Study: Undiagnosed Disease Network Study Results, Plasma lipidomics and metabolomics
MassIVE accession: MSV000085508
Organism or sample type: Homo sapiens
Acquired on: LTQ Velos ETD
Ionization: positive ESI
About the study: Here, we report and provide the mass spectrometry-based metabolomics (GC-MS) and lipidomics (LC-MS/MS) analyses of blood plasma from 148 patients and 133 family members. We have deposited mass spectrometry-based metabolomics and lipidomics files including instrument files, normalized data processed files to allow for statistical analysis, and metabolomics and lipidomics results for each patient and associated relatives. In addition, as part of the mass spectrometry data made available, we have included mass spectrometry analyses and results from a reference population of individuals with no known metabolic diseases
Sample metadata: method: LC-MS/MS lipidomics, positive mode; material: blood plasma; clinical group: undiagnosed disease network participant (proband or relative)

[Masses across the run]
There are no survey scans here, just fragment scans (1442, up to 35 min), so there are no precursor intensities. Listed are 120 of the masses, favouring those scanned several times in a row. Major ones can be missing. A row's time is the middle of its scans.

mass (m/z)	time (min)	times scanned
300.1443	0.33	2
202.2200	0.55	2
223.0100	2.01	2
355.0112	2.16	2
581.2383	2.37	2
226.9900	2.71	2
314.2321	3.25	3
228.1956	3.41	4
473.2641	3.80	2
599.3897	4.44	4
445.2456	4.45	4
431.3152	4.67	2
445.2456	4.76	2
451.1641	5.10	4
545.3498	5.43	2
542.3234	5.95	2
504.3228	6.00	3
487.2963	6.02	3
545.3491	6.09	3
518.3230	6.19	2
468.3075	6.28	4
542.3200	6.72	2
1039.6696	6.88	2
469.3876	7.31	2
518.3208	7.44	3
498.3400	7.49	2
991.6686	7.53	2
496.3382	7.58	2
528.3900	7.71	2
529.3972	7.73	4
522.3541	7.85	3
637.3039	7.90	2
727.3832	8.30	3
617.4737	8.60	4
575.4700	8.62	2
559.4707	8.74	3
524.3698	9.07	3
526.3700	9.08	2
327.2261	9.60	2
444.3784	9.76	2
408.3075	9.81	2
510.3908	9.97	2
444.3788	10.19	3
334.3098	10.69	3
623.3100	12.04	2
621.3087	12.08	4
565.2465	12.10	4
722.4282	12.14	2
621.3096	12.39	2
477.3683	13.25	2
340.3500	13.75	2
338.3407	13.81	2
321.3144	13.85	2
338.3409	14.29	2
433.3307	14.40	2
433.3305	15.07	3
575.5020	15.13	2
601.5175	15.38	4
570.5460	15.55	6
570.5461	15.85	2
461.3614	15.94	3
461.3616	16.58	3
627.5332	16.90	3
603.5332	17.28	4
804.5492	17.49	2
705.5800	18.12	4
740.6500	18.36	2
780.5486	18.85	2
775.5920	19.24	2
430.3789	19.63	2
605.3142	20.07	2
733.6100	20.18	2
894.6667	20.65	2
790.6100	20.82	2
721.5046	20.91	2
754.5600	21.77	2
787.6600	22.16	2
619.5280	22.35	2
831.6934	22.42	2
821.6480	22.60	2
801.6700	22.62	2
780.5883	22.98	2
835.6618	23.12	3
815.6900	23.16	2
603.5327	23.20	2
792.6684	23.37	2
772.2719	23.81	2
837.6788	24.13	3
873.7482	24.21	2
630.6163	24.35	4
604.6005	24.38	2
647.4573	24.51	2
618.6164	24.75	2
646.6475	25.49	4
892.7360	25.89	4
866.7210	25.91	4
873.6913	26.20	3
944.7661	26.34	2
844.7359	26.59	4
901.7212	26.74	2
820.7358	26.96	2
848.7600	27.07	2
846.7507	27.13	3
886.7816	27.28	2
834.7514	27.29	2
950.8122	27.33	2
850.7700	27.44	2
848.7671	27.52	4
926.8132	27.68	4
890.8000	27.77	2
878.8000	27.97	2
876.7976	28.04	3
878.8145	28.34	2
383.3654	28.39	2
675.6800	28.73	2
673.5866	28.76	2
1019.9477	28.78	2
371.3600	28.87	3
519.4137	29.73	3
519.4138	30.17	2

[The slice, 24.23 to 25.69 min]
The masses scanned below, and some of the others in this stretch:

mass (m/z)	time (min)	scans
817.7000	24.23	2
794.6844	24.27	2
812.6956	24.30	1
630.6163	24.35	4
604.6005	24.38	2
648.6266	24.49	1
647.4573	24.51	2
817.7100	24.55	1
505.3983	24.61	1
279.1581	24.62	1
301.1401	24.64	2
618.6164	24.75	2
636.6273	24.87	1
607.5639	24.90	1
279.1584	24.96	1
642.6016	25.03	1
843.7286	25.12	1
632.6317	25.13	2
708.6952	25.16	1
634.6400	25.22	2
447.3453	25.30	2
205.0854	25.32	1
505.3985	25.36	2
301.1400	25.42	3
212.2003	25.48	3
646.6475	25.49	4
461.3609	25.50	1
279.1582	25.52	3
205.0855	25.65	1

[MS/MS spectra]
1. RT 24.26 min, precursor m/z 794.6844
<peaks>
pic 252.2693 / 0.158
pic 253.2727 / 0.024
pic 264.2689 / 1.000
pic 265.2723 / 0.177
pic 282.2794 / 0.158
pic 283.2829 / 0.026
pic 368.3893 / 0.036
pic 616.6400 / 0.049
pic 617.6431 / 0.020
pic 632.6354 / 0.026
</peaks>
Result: Likely formula C48H93NO8 ([M+H-H2O]+, ion C48H92NO7+). Likely class: Sphingolipids.
Assigned peaks:
- 616.6400 C42H82NO+
- 282.2794 C18H36NO+
- 264.2689 C18H34N+
- 252.2693 C17H34N+

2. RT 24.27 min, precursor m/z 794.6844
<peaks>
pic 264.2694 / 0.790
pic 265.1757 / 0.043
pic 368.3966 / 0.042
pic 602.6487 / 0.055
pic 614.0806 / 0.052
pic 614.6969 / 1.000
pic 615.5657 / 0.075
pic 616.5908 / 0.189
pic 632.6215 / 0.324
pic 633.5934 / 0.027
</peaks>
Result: Best ion formula, uncertain: C48H92NO7+.

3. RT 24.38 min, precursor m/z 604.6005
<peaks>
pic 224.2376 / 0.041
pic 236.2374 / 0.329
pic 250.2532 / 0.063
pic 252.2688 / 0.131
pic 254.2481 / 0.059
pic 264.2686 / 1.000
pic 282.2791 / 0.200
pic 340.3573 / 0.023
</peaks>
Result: Lipid: Cer 40:1;O2 (C40H79NO3, [M+H-H2O]+).
Assigned peaks:
- 282.2791 C18H36NO+
- 264.2686 C18H34N+
- 254.2481 C16H32NO+
- 252.2688 C17H34N+
- 250.2532 C17H32N+
- 236.2374 C16H30N+
- 224.2376 C15H30N+

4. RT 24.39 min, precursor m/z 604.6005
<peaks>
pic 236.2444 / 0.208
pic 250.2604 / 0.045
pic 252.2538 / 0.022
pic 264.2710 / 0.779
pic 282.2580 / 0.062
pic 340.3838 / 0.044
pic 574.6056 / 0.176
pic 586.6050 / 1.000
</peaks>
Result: Best ion formula, uncertain: C40H78NO2+. Much of the strong signal is not assigned to this ion.

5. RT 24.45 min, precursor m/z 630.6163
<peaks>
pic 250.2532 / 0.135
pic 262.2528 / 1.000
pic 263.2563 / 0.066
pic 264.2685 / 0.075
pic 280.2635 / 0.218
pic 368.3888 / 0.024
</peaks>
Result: The ion is C42H80NO2+. Likely class: Fatty Acyls.
Assigned peaks:
- 280.2635 C18H34NO+
- 264.2685 C18H34N+
- 262.2528 C18H32N+
- 250.2532 C17H32N+

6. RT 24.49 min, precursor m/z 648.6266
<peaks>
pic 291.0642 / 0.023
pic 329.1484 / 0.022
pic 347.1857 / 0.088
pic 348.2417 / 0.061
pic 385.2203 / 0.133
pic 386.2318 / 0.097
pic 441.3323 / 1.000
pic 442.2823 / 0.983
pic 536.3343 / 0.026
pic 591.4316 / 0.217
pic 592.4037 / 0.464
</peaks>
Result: The ion is C42H82NO3+. A better scan would help confirm this.

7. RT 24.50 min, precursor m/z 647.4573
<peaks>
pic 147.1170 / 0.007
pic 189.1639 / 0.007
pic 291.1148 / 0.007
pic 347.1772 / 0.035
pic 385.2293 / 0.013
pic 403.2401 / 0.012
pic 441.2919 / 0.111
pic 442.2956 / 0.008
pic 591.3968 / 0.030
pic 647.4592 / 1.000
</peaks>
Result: [M+H]+ of C42H63O3P; best candidate, uncertain: Irgafos 168, CC(C)(C)c1ccc(OP(Oc2ccc(C(C)(C)C)cc2C(C)(C)C)Oc2ccc(C(C)(C)C)cc2C(C)(C)C)c(C(C)(C)C)c1.
Possible structures for C42H63O3P [M+H]+ (probability):
- Irgafos 168, CC(C)(C)c1ccc(OP(Oc2ccc(C(C)(C)C)cc2C(C)(C)C)Oc2ccc(C(C)(C)C)cc2C(C)(C)C)c(C(C)(C)C)c1 0.61
- tris(3,5-ditert-butylphenyl) phosphite, CC(C)(C)c1cc(OP(Oc2cc(C(C)(C)C)cc(C(C)(C)C)c2)Oc2cc(C(C)(C)C)cc(C(C)(C)C)c2)cc(C(C)(C)C)c1 0.07
- none of these 0.32
Assigned peaks:
- 647.4592 precursor
- 591.3968 C38H56O3P+ (loss of C4H8)
- 403.2401 C24H36O3P+
- 347.1772 C20H28O3P+
- 291.1148 C16H20O3P+
- 189.1639 C14H21+
- 147.1170 C11H15+

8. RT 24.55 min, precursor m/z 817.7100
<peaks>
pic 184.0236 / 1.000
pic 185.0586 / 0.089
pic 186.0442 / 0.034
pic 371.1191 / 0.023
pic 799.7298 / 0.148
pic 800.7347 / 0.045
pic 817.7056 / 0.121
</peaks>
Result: Best ion formula, uncertain: C47H98N2O6P+. A better scan would help confirm this.

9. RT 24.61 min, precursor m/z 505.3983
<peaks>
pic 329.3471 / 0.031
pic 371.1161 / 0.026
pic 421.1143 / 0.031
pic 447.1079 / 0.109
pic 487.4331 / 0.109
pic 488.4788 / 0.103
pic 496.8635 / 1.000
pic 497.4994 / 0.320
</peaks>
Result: Best ion formula, uncertain: C30H53N2O4+. A better scan would help confirm this. Much of the strong signal is not assigned to this ion.

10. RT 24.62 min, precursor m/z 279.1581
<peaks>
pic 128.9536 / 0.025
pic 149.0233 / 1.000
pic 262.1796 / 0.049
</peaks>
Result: Likely formula C16H22O4 ([M+H]+, ion C16H23O4+). Likely class: Benzene and substituted derivatives.
Assigned peaks:
- 149.0233 C8H5O3+

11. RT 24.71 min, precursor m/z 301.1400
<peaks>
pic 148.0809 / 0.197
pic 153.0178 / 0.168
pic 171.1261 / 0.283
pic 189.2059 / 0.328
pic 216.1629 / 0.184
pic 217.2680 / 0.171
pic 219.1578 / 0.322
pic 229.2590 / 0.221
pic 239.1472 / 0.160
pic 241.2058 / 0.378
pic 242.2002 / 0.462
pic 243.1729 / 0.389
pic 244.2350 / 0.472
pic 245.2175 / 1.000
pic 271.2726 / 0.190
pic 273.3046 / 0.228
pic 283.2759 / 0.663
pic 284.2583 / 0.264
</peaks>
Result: The ion is C16H22NaO4+. Another ion of the same compound would help confirm this.

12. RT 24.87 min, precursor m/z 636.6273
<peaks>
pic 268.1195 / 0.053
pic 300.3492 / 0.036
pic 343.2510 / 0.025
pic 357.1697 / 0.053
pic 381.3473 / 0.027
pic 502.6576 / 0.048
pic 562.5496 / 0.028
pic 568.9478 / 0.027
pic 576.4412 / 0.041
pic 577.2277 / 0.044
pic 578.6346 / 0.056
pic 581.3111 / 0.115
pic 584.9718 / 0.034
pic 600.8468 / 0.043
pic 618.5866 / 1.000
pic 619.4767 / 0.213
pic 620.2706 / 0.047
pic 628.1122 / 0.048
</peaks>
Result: Best ion formula, uncertain: C41H82NO3+. A better scan would help confirm this. Much of the strong signal is not assigned to this ion.

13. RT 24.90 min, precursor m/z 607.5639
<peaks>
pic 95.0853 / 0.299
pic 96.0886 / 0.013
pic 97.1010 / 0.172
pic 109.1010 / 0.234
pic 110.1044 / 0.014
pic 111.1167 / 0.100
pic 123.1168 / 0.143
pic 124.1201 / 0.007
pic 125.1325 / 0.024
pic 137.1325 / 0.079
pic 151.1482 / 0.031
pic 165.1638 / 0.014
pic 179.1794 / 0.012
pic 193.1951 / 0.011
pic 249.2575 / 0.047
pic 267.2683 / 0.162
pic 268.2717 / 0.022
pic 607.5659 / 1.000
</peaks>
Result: The ion is C39H75O4+. Likely class: Glycerolipids.
Assigned peaks:
- 607.5659 precursor
- 267.2683 C18H35O+
- 249.2575 C18H33+
- 179.1794 C13H23+
- 165.1638 C12H21+
- 151.1482 C11H19+
- 137.1325 C10H17+
- 125.1325 C9H17+
- 123.1168 C9H15+
- 111.1167 C8H15+
- 109.1010 C8H13+
- 97.1010 C7H13+
- 95.0853 C7H11+

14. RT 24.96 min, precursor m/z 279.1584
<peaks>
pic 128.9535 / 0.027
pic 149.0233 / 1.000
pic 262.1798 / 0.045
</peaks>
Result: Likely formula C16H22O4 ([M+H]+, ion C16H23O4+).
Assigned peaks:
- 149.0233 C8H5O3+

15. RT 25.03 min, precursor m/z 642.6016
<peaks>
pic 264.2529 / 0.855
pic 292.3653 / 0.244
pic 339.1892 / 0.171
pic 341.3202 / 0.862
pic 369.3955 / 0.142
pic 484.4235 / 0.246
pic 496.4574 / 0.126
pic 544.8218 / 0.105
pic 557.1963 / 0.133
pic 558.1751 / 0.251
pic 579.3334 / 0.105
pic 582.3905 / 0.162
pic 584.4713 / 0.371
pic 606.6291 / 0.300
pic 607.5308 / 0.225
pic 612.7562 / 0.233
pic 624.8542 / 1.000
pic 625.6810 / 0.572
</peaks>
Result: Best ion formula, uncertain: C39H80NO5+.

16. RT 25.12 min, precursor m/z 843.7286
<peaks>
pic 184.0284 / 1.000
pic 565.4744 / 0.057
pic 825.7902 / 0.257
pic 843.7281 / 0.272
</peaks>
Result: Lipid SM 44:1;O2 (C49H99N2O6P, [M+H]+); chains and positions are not fixed. A better scan would help confirm this.
Assigned peaks:
- 843.7281 precursor
- 184.0284 C8H9O3P+•

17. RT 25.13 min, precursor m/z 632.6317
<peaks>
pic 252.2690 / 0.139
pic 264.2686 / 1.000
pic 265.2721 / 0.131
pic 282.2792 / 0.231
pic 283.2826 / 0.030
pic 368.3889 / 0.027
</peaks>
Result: [M+H-H2O]+ of Cer 18:1;O2/24:0, C42H83NO3 (rule-based lipid annotation).
Assigned peaks:
- 282.2792 C18H36NO+
- 264.2686 C18H34N+
- 252.2690 C17H34N+

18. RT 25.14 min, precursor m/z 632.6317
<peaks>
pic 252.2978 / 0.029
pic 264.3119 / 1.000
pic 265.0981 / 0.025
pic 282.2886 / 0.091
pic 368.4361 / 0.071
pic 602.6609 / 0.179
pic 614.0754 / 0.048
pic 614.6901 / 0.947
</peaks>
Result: Best ion formula, uncertain: C42H82NO2+. A better scan would help confirm this. Much of the strong signal is not assigned to this ion.

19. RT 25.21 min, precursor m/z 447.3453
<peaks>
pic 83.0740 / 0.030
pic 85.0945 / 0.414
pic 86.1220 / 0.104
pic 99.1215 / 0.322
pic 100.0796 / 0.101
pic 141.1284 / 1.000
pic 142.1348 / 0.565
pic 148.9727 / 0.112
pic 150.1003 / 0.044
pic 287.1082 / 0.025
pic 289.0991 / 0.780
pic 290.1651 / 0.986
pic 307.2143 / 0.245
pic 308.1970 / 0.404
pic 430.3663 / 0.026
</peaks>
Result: Best ion formula, uncertain: C28H47O4+. A better scan would help confirm this. Much of the strong signal is not assigned to this ion.

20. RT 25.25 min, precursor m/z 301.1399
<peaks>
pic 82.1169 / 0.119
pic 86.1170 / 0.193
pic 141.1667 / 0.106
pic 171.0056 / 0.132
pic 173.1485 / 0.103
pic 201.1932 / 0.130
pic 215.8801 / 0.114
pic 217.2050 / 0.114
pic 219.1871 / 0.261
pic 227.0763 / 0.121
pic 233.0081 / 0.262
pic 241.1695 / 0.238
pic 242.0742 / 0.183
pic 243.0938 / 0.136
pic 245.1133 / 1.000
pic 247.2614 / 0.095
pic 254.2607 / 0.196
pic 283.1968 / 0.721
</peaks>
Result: Best ion formula, uncertain: C16H22NaO4+.

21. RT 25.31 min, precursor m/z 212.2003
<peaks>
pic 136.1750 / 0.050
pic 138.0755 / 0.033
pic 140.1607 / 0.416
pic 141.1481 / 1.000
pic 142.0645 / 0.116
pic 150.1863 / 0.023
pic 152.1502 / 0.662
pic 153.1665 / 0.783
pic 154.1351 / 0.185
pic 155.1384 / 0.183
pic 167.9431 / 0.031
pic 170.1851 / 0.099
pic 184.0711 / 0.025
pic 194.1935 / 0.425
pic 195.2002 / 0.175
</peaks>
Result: Best ion formula, uncertain: C13H26NO+. Much of the strong signal is not assigned to this ion.

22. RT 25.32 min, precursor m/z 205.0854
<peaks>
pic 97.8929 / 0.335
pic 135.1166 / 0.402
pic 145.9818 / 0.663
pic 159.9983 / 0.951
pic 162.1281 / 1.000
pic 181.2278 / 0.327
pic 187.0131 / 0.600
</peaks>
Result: Best ion formula, uncertain: C12H13O3+. A better scan would help confirm this.

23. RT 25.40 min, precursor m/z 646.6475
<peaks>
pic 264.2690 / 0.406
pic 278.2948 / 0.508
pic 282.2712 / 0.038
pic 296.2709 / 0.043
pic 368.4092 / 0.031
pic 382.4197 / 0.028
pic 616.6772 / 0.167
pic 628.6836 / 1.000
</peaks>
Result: Fragments are those of a ceramide. Mass fits Cer 18:1;O2/25:0, C43H85NO3, as [M+H-H2O]+. Double-bond positions are not determined.
Assigned peaks:
- 264.2690 C18H34N+

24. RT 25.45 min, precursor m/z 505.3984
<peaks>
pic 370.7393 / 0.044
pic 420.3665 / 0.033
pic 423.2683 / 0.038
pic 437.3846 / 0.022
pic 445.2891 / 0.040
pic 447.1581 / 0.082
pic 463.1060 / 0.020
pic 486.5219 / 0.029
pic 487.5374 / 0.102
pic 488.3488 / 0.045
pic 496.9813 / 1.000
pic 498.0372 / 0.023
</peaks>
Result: The ion is C30H53N2O4+. A better scan would help confirm this. Much of the strong signal is not assigned to this ion.

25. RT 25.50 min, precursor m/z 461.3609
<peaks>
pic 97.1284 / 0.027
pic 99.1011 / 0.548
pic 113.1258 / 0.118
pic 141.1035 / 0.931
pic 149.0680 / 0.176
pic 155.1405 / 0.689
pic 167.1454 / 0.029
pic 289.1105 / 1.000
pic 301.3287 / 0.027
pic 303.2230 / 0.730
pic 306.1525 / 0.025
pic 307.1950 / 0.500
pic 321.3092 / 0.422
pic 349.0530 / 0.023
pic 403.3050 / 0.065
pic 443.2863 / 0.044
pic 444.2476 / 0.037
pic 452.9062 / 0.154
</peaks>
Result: The ion is C29H49O4+. A better scan would help confirm this. Much of the strong signal is not assigned to this ion.

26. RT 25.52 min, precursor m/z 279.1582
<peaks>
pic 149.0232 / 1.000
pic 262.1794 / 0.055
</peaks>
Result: Likely formula C16H22O4 ([M+H]+, ion C16H23O4+). Likely class: Benzene and substituted derivatives.
Assigned peaks:
- 149.0232 C8H5O3+

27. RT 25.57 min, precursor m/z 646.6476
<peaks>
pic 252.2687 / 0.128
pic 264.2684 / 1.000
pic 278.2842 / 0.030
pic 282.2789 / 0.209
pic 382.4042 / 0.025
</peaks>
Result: Lipid: Cer 18:1;O2/25:0 (C43H85NO3, [M+H-H2O]+).
Assigned peaks:
- 282.2789 C18H36NO+
- 264.2684 C18H34N+
- 252.2687 C17H34N+

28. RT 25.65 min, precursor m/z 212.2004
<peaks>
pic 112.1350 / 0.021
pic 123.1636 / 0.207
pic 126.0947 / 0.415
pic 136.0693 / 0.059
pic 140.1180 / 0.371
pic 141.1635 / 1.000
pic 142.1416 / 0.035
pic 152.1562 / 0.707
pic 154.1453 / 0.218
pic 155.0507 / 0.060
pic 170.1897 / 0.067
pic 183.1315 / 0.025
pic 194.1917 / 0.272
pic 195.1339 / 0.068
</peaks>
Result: Best ion formula, uncertain: C13H26NO+.
Assigned peaks:
- 170.1897 C11H24N+ (loss of C2H2O)
- 141.1635 C10H21+ (loss of C3H5NO)

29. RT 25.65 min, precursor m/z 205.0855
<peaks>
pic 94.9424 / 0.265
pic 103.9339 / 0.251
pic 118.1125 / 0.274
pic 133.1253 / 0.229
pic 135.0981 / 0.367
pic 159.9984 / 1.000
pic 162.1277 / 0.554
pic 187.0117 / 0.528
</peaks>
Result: Best ion formula, uncertain: C12H13O3+. A better scan would help confirm this.

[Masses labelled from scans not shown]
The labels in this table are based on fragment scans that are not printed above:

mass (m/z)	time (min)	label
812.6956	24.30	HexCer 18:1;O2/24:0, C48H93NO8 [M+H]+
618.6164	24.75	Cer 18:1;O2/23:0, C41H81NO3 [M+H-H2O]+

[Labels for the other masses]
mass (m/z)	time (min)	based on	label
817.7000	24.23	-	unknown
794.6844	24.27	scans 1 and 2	probably C48H93NO8 [M+H-H2O]+
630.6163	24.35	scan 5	C42H80NO2+
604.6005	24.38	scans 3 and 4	Cer 40:1;O2, C40H79NO3 [M+H-H2O]+
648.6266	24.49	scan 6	probably C42H82NO3+
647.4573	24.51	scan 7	tentatively Irgafos 168, C42H63O3P [M+H]+, usually a lab contaminant
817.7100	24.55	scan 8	tentatively C47H98N2O6P+
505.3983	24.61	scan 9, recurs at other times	tentatively C30H53N2O4+ (the spectrum may be mixed) (perhaps background, or a peak's tail)
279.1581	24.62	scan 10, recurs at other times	probably C16H22O4 [M+H]+ (perhaps background, or a peak's tail)
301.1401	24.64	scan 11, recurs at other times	probably C16H22NaO4+ (perhaps background, or a peak's tail)
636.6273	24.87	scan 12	tentatively C41H82NO3+ (the spectrum may be mixed)
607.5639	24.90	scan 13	C39H75O4+
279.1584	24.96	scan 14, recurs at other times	probably C16H22O4 [M+H]+ (perhaps background, or a peak's tail)
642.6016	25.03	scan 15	tentatively C39H80NO5+
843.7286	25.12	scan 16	likely SM 44:1;O2, C49H99N2O6P [M+H]+
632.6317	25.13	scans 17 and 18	Cer 18:1;O2/24:0, C42H83NO3 [M+H-H2O]+
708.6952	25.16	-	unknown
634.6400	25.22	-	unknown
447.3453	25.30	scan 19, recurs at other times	tentatively C28H47O4+ (the spectrum may be mixed) (perhaps background, or a peak's tail)
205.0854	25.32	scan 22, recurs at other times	tentatively C12H13O3+ (perhaps background, or a peak's tail)
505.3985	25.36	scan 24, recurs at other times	probably C30H53N2O4+ (the spectrum may be mixed) (perhaps background, or a peak's tail)
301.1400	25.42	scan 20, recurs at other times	tentatively C16H22NaO4+ (perhaps background, or a peak's tail)
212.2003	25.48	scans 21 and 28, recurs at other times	tentatively C13H26NO+ (the spectrum may be mixed) (perhaps background, or a peak's tail)
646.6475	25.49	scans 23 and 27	Cer 18:1;O2/25:0, C43H85NO3 [M+H-H2O]+
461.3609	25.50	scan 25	probably C29H49O4+ (the spectrum may be mixed)
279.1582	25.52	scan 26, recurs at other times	probably C16H22O4 [M+H]+ (perhaps background, or a peak's tail)
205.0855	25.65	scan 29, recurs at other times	tentatively C12H13O3+ (perhaps background, or a peak's tail)